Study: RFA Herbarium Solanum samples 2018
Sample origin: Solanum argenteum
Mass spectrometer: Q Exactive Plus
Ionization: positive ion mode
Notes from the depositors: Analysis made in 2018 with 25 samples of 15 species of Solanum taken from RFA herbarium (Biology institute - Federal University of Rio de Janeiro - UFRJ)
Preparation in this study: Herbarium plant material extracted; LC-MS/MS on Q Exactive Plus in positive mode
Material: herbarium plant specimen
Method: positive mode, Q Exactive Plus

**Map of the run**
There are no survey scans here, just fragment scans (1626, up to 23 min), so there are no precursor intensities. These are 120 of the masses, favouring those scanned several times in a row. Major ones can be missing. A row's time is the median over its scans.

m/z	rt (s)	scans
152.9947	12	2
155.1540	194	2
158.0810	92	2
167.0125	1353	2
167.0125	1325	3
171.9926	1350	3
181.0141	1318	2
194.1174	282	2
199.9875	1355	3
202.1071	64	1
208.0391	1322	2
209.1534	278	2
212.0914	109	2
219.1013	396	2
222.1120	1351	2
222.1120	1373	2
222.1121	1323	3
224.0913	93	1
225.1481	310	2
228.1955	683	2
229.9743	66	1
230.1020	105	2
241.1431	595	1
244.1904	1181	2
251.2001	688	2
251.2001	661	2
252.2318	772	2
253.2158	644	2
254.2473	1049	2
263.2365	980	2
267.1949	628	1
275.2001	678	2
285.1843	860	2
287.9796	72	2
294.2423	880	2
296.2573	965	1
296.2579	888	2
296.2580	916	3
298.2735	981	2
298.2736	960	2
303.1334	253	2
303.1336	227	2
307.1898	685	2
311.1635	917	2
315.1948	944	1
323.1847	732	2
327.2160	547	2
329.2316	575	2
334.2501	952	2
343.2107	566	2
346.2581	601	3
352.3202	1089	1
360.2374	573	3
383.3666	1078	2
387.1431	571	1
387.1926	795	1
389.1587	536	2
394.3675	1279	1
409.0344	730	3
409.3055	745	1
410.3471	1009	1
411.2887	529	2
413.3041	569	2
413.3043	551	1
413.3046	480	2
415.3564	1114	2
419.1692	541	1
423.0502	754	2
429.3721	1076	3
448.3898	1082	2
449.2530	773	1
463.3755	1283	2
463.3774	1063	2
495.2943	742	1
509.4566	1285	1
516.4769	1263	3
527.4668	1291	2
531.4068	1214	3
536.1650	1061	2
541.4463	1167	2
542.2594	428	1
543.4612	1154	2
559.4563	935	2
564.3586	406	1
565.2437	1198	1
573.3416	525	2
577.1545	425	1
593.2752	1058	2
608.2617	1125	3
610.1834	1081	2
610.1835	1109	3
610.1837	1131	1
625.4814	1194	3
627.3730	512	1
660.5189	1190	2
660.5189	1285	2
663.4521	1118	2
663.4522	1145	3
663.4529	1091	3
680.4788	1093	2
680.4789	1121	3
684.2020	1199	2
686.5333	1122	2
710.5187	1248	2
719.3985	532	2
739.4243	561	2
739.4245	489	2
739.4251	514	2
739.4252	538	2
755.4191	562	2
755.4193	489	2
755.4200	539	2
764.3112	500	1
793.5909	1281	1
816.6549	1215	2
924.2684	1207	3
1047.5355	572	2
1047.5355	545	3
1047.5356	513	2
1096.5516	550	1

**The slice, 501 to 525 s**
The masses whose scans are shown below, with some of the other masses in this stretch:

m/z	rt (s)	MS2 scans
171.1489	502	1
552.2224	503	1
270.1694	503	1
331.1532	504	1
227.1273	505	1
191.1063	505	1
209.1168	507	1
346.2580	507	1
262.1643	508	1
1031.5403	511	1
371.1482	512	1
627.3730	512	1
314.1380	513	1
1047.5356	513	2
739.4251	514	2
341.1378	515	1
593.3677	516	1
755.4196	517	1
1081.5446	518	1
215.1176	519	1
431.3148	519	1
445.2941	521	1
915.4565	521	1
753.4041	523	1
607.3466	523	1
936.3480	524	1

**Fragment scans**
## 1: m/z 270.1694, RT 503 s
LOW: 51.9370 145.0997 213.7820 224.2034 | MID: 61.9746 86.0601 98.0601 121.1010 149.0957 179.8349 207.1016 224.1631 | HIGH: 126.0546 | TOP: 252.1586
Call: C14H24NO4+; most likely C14H23NO4 as [M+H]+. No structure assigned. (p = 0.94).
Annotated peaks:
252.1586 = C14H22NO3+ (loss of H2O)
207.1016 = C12H15O3+
149.0957 = C10H13O+
126.0546 = C6H8NO2+
121.1010 = C9H13+
98.0601 = C5H8NO+
86.0601 = C4H8NO+
Chance of each structure for C14H23NO4 [M+H]+:
O=C(O)CCCCCCCC(=O)CN1CCCC1=O (in silico) 0.14
something else 0.86

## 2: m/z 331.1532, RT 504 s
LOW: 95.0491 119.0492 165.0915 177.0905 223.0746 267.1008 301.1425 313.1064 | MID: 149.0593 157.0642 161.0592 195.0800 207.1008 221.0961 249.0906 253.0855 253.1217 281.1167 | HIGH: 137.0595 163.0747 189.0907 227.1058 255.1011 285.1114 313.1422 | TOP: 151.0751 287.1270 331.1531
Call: The ion is C19H23O5+. (p = 1.00).
Annotated peaks:
331.1531 = C19H23O5+ precursor
313.1422 = C19H21O4+ (loss of H2O)
287.1270 = C17H19O4+ (loss of C2H4O)
285.1114 = C17H17O4+ (loss of C2H6O)
281.1167 = C18H17O3+
255.1011 = C16H15O3+ (loss of C3H8O2)
253.1217 = C17H17O2+ (loss of C2H6O3)
253.0855 = C16H13O3+
249.0906 = C17H13O2+
227.1058 = C15H15O2+
221.0961 = C16H13O+
207.1008 = C12H15O3+
195.0800 = C14H11O+
189.0907 = C12H13O2+
163.0747 = C10H11O2+
161.0592 = C10H9O2+
157.0642 = C11H9O+
151.0751 = C9H11O2+
149.0593 = C9H9O2+
137.0595 = C8H9O2+
Chance of each structure for C19H22O5 [M+H]+:
Tetrahydrosappanone A Trimethyl Ether, COc1ccc2c(c1)OCC(Cc1ccc(OC)c(OC)c1)C2O 0.08
COc1cc(C2Cc3cc(CCCO)cc(OC)c3O2)ccc1O (in silico) 0.07
Fragransol B, COc1cc(C2Oc3c(OC)cc(CCO)cc3C2C)ccc1O 0.04
something else 0.81

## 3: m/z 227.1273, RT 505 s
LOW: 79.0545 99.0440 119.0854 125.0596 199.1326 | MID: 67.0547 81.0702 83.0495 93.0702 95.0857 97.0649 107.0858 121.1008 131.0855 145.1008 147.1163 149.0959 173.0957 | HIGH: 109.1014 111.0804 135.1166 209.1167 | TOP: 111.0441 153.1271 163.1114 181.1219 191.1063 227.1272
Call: Level 3: related to the [M+H-H2O]+ ion of Sebacic acid, O=C(O)CCCCCCCCC(=O)O, with +C2H2O (+42.0106 Da). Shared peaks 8, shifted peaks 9. Ion formula C12H19O4+. The link is tentative.
Annotated peaks:
227.1272 = C12H19O4+ precursor
209.1167 = C12H17O3+ (loss of H2O)
199.1326 = C11H19O3+ (loss of CO)
191.1063 = C12H15O2+ (loss of 2 H2O)
181.1219 = C11H17O2+ (loss of CH2O2)
173.0957 = C12H13O+ (loss of 3 H2O)
163.1114 = C11H15O+ (loss of CH2O2 + H2O)
153.1271 = C10H17O+ (loss of C2H2O3)
149.0959 = C10H13O+ (loss of C2H6O3)
131.0855 = C10H11+
125.0596 = C7H9O2+
121.1008 = C9H13+
119.0854 = C9H11+
111.0804 = C7H11O+
107.0858 = C8H11+
97.0649 = C6H9O+
95.0857 = C7H11+
93.0702 = C7H9+
83.0495 = C5H7O+
81.0702 = C6H9+
79.0545 = C6H7+
67.0547 = C5H7+

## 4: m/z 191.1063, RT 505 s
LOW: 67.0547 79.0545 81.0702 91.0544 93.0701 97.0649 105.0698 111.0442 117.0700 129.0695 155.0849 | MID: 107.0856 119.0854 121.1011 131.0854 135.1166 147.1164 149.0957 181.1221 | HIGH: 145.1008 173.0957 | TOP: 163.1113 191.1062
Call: The ion is C12H15O2+. (p = 1.00).
Annotated peaks:
191.1062 = C12H15O2+ precursor
173.0957 = C12H13O+ (loss of H2O)
163.1113 = C11H15O+ (loss of CO)
155.0849 = C12H11+ (loss of 2 H2O)
149.0957 = C10H13O+ (loss of C2H2O)
147.1164 = C11H15+ (loss of CO2)
145.1008 = C11H13+ (loss of CH2O2)
135.1166 = C10H15+ (loss of C2O2)
131.0854 = C10H11+ (loss of C2H4O2)
129.0695 = C10H9+ (loss of C2H6O2)
121.1011 = C9H13+ (loss of C3H2O2)
119.0854 = C9H11+ (loss of C3H4O2)
107.0856 = C8H11+ (loss of C4H4O2)
93.0701 = C7H9+ (loss of C5H6O2)
91.0544 = C7H7+

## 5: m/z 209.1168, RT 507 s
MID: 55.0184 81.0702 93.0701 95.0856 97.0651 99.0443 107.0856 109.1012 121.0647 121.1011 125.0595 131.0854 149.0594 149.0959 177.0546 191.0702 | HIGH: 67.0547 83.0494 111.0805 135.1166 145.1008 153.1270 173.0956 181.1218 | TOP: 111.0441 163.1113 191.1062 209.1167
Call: The ion is C12H17O3+. (p = 1.00).
Annotated peaks:
209.1167 = C12H17O3+ precursor
191.1062 = C12H15O2+ (loss of H2O)
181.1218 = C11H17O2+ (loss of CO)
173.0956 = C12H13O+ (loss of 2 H2O)
163.1113 = C11H15O+ (loss of CH2O2)
153.1270 = C10H17O+ (loss of C2O2)
149.0959 = C10H13O+ (loss of C2H4O2)
149.0594 = C9H9O2+ (loss of C3H8O)
145.1008 = C11H13+ (loss of CH2O2 + H2O)
135.1166 = C10H15+ (loss of C2H2O3)
131.0854 = C10H11+ (loss of C2H6O3)
125.0595 = C7H9O2+ (loss of C5H8O)
121.1011 = C9H13+ (loss of C3H4O3)
121.0647 = C8H9O+ (loss of C4H8O2)
111.0805 = C7H11O+ (loss of C5H6O2)
111.0441 = C6H7O2+ (loss of C6H10O)
109.1012 = C8H13+
107.0856 = C8H11+
99.0443 = C5H7O2+
97.0651 = C6H9O+
95.0856 = C7H11+
93.0701 = C7H9+
83.0494 = C5H7O+
81.0702 = C6H9+
67.0547 = C5H7+
55.0184 = C3H3O+

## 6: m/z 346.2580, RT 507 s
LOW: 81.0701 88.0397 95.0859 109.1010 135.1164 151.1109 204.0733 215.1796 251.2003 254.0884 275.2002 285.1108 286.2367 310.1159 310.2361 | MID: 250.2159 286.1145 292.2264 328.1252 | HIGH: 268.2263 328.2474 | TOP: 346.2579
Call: C18H36NO5+; most likely C18H35NO5 as [M+H]+. No structure assigned. (p = 0.94).
Annotated peaks:
346.2579 = C18H36NO5+ precursor
328.2474 = C18H34NO4+ (loss of H2O)
292.2264 = C18H30NO2+ (loss of 3 H2O)
286.2367 = C16H32NO3+ (loss of C2H4O2)
275.2002 = C18H27O2+
268.2263 = C16H30NO2+ (loss of C2H6O3)
251.2003 = C16H27O2+
250.2159 = C16H28NO+
95.0859 = C7H11+

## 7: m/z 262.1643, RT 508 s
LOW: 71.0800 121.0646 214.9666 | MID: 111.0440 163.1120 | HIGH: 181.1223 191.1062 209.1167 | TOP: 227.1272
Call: The ion is C12H24NO5+. (p = 1.00).
Annotated peaks:
227.1272 = C12H19O4+ (loss of H2O + NH3)
209.1167 = C12H17O3+ (loss of 2 H2O + NH3)
191.1062 = C12H15O2+
181.1223 = C11H17O2+
163.1120 = C11H15O+
111.0440 = C6H7O2+

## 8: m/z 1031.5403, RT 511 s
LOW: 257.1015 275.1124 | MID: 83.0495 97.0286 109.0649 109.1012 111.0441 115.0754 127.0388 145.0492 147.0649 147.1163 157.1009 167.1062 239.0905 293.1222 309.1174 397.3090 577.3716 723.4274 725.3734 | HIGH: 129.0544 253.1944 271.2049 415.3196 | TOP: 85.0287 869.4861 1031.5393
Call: Putatively Protodioscin (C51H84O22, [M+H-H2O]+): CC(CCC1(O)OC2CC3C4CC=C5CC(OC6OC(CO)C(OC7OC(C)C(O)C(O)C7O)C(O)C6OC6OC(C)C(O)C(O)C6O)CCC5(C)C4CCC3(C)C2C1C)COC1OC(CO)C(O)C(O)C1O Isomers are not excluded. (Lipids and lipid-like molecules / Steroids and steroid derivatives).
Annotated peaks:
1031.5393 = C51H83O21+ precursor
869.4861 = C45H73O16+
415.3196 = C27H43O3+
397.3090 = C27H41O2+
309.1174 = C12H21O9+
293.1222 = C12H21O8+
275.1124 = C12H19O7+
271.2049 = C19H27O+
257.1015 = C12H17O6+
253.1944 = C19H25+
239.0905 = C12H15O5+
167.1062 = C10H15O2+
157.1009 = C12H13+
147.1163 = C11H15+
147.0649 = C6H11O4+
145.0492 = C6H9O4+
129.0544 = C6H9O3+
127.0388 = C6H7O3+
115.0754 = C6H11O2+
111.0441 = C6H7O2+
109.1012 = C8H13+
109.0649 = C7H9O+
97.0286 = C5H5O2+
85.0287 = C4H5O2+
83.0495 = C5H7O+

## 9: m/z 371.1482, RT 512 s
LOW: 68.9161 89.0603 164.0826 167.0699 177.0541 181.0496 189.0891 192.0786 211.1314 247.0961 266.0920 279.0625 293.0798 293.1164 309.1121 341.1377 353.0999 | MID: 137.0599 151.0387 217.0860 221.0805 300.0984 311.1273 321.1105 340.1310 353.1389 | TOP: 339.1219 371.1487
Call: The ion is C21H23O6+. (p = 0.99).
Annotated peaks:
371.1487 = C21H23O6+ precursor
353.1389 = C21H21O5+ (loss of H2O)
339.1219 = C20H19O5+ (loss of CH4O)
311.1273 = C19H19O4+ (loss of C2H4O2)
309.1121 = C19H17O4+ (loss of C2H6O2)
293.1164 = C19H17O3+ (loss of C2H6O3)
221.0805 = C12H13O4+
217.0860 = C13H13O3+
177.0541 = C10H9O3+
167.0699 = C9H11O3+
151.0387 = C8H7O3+
137.0599 = C8H9O2+

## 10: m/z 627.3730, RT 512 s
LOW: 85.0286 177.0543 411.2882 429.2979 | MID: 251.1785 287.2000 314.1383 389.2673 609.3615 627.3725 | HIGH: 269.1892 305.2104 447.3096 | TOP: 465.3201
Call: C33H55O11+; most likely C33H54O11 as [M+H]+. No structure assigned. (p = 0.78). Class: Steroids and steroid derivatives.
Annotated peaks:
627.3725 = C33H55O11+ precursor
609.3615 = C33H53O10+ (loss of H2O)
465.3201 = C27H45O6+
447.3096 = C27H43O5+
389.2673 = C24H37O4+
305.2104 = C19H29O3+
287.2000 = C19H27O2+
269.1892 = C19H25O+
251.1785 = C19H23+

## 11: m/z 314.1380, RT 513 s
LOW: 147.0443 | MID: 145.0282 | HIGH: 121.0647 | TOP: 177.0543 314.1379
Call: The ion is C18H20NO4+. (p = 1.00).
Annotated peaks:
314.1379 = C18H20NO4+ precursor
177.0543 = C10H9O3+
145.0282 = C9H5O2+
121.0647 = C8H9O+

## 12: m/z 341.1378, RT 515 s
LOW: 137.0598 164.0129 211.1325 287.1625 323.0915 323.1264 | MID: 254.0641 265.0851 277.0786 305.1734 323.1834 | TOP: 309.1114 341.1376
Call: C20H21O5+; most likely C20H20O5 as [M+H]+. No structure assigned. (p = 0.70).
Annotated peaks:
341.1376 = C20H21O5+ precursor
309.1114 = C19H17O4+ (loss of CH4O)
265.0851 = C17H13O3+ (loss of C3H8O2)

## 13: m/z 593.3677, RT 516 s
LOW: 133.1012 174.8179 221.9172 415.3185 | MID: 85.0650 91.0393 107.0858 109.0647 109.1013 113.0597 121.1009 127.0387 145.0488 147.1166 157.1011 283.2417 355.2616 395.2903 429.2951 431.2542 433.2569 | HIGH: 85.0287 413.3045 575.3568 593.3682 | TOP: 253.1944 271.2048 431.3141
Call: The ion is C33H53O9+. (p = 1.00). Class: Steroids and steroid derivatives.
Annotated peaks:
593.3682 = C33H53O9+ precursor
575.3568 = C33H51O8+ (loss of H2O)
433.2569 = C25H37O6+
431.3141 = C27H43O4+
413.3045 = C27H41O3+
283.2417 = C21H31+
271.2048 = C19H27O+
253.1944 = C19H25+
157.1011 = C12H13+
147.1166 = C11H15+
145.0488 = C6H9O4+
127.0387 = C6H7O3+
121.1009 = C9H13+
113.0597 = C6H9O2+
109.1013 = C8H13+
109.0647 = C7H9O+
107.0858 = C8H11+
91.0393 = C3H7O3+
85.0650 = C5H9O+
85.0287 = C4H5O2+

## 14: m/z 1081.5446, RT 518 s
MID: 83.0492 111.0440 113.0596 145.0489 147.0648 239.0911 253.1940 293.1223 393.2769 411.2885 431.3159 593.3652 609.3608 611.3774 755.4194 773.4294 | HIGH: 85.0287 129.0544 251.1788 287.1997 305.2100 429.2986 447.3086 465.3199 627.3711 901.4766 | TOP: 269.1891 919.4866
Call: By mass alone: 147.0648 C6H11O4+, 129.0544 C6H9O3+, 111.0440 C6H7O2+, 85.0287 C4H5O2+. No confident formula. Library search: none.

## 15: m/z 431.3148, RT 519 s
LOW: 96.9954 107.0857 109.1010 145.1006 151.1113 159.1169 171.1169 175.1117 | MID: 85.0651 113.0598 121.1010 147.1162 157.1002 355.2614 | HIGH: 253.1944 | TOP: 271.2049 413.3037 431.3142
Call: The ion is C27H43O4+. (p = 1.00). Class: Steroids and steroid derivatives.
Annotated peaks:
431.3142 = C27H43O4+ precursor
413.3037 = C27H41O3+ (loss of H2O)
271.2049 = C19H27O+
253.1944 = C19H25+
157.1002 = C12H13+
147.1162 = C11H15+
121.1010 = C9H13+
113.0598 = C6H9O2+
85.0651 = C5H9O+

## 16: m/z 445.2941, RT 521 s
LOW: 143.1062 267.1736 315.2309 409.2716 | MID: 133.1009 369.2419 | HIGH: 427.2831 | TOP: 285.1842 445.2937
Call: The ion is C27H41O5+. (p = 1.00). Class: Steroids and steroid derivatives. Possibly formed in the source.
Annotated peaks:
445.2937 = C27H41O5+ precursor
427.2831 = C27H39O4+ (loss of H2O)
369.2419 = C24H33O3+ (loss of C3H8O2)
285.1842 = C19H25O2+
133.1009 = C10H13+

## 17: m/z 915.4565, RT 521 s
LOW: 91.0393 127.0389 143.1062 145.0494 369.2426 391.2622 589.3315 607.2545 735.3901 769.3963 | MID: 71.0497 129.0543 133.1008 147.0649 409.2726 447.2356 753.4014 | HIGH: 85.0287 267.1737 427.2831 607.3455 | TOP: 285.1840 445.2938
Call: C45H71O19+; most likely C45H70O19 as [M+H]+. No structure assigned. (p = 0.91). Class: Steroids and steroid derivatives.
Annotated peaks:
607.3455 = C33H51O10+
445.2938 = C27H41O5+
427.2831 = C27H39O4+
409.2726 = C27H37O3+
285.1840 = C19H25O2+
267.1737 = C19H23O+
147.0649 = C6H11O4+
133.1008 = C10H13+
129.0543 = C6H9O3+
85.0287 = C4H5O2+
71.0497 = C4H7O+

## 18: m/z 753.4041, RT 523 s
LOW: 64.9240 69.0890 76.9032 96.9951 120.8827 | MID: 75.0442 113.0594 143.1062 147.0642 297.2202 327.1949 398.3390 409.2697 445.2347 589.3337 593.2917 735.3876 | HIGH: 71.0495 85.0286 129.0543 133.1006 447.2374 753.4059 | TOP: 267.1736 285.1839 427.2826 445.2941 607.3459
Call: C39H61O14+; most likely C39H60O14 as [M+H]+. No structure assigned. (p = 0.93). Class: Steroids and steroid derivatives.
Annotated peaks:
753.4059 = C39H61O14+ precursor
607.3459 = C33H51O10+
447.2374 = C25H35O7+
445.2941 = C27H41O5+
427.2826 = C27H39O4+
327.1949 = C21H27O3+
297.2202 = C21H29O+
285.1839 = C19H25O2+
267.1736 = C19H23O+
147.0642 = C6H11O4+
143.1062 = C8H15O2+
133.1006 = C10H13+
129.0543 = C6H9O3+
113.0594 = C6H9O2+
85.0286 = C4H5O2+
75.0442 = C3H7O2+
71.0495 = C4H7O+

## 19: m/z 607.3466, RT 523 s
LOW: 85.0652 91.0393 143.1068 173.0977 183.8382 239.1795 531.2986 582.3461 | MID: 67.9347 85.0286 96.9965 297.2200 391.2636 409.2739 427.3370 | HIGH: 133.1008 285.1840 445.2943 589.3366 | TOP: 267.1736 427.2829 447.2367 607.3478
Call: The ion is C33H51O10+. (p = 1.00). Class: Steroids and steroid derivatives.
Annotated peaks:
607.3478 = C33H51O10+ precursor
589.3366 = C33H49O9+ (loss of H2O)
447.2367 = C25H35O7+
445.2943 = C27H41O5+
427.2829 = C27H39O4+
409.2739 = C27H37O3+
297.2200 = C21H29O+
285.1840 = C19H25O2+
267.1736 = C19H23O+
133.1008 = C10H13+
85.0286 = C4H5O2+

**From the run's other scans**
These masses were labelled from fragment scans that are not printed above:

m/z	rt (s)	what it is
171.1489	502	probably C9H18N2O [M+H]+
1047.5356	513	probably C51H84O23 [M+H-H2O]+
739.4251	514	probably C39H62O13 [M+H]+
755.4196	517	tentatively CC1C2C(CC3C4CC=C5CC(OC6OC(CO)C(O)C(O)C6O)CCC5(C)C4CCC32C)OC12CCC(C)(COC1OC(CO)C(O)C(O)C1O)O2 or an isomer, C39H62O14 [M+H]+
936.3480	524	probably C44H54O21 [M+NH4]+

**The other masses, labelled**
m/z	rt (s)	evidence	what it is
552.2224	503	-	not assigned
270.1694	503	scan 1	probably C14H23NO4 [M+H]+
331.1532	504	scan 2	C19H23O5+
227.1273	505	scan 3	C12H19O4+
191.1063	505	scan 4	C12H15O2+
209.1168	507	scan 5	C12H17O3+
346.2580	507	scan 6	probably C18H35NO5 [M+H]+
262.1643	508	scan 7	C12H24NO5+
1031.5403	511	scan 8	putatively Protodioscin or an isomer, C51H84O22 [M+H-H2O]+
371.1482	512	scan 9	C21H23O6+
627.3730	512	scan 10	probably C33H54O11 [M+H]+
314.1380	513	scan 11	C18H20NO4+
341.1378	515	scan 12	probably C20H20O5 [M+H]+
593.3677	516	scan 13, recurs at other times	C33H53O9+ (perhaps background, or a peak's tail)
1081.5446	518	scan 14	not assigned
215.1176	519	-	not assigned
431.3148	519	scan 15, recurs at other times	C27H43O4+ (perhaps background, or a peak's tail)
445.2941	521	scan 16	C27H41O5+
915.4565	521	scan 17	probably C45H70O19 [M+H]+
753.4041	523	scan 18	probably C39H60O14 [M+H]+
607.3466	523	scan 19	C33H51O10+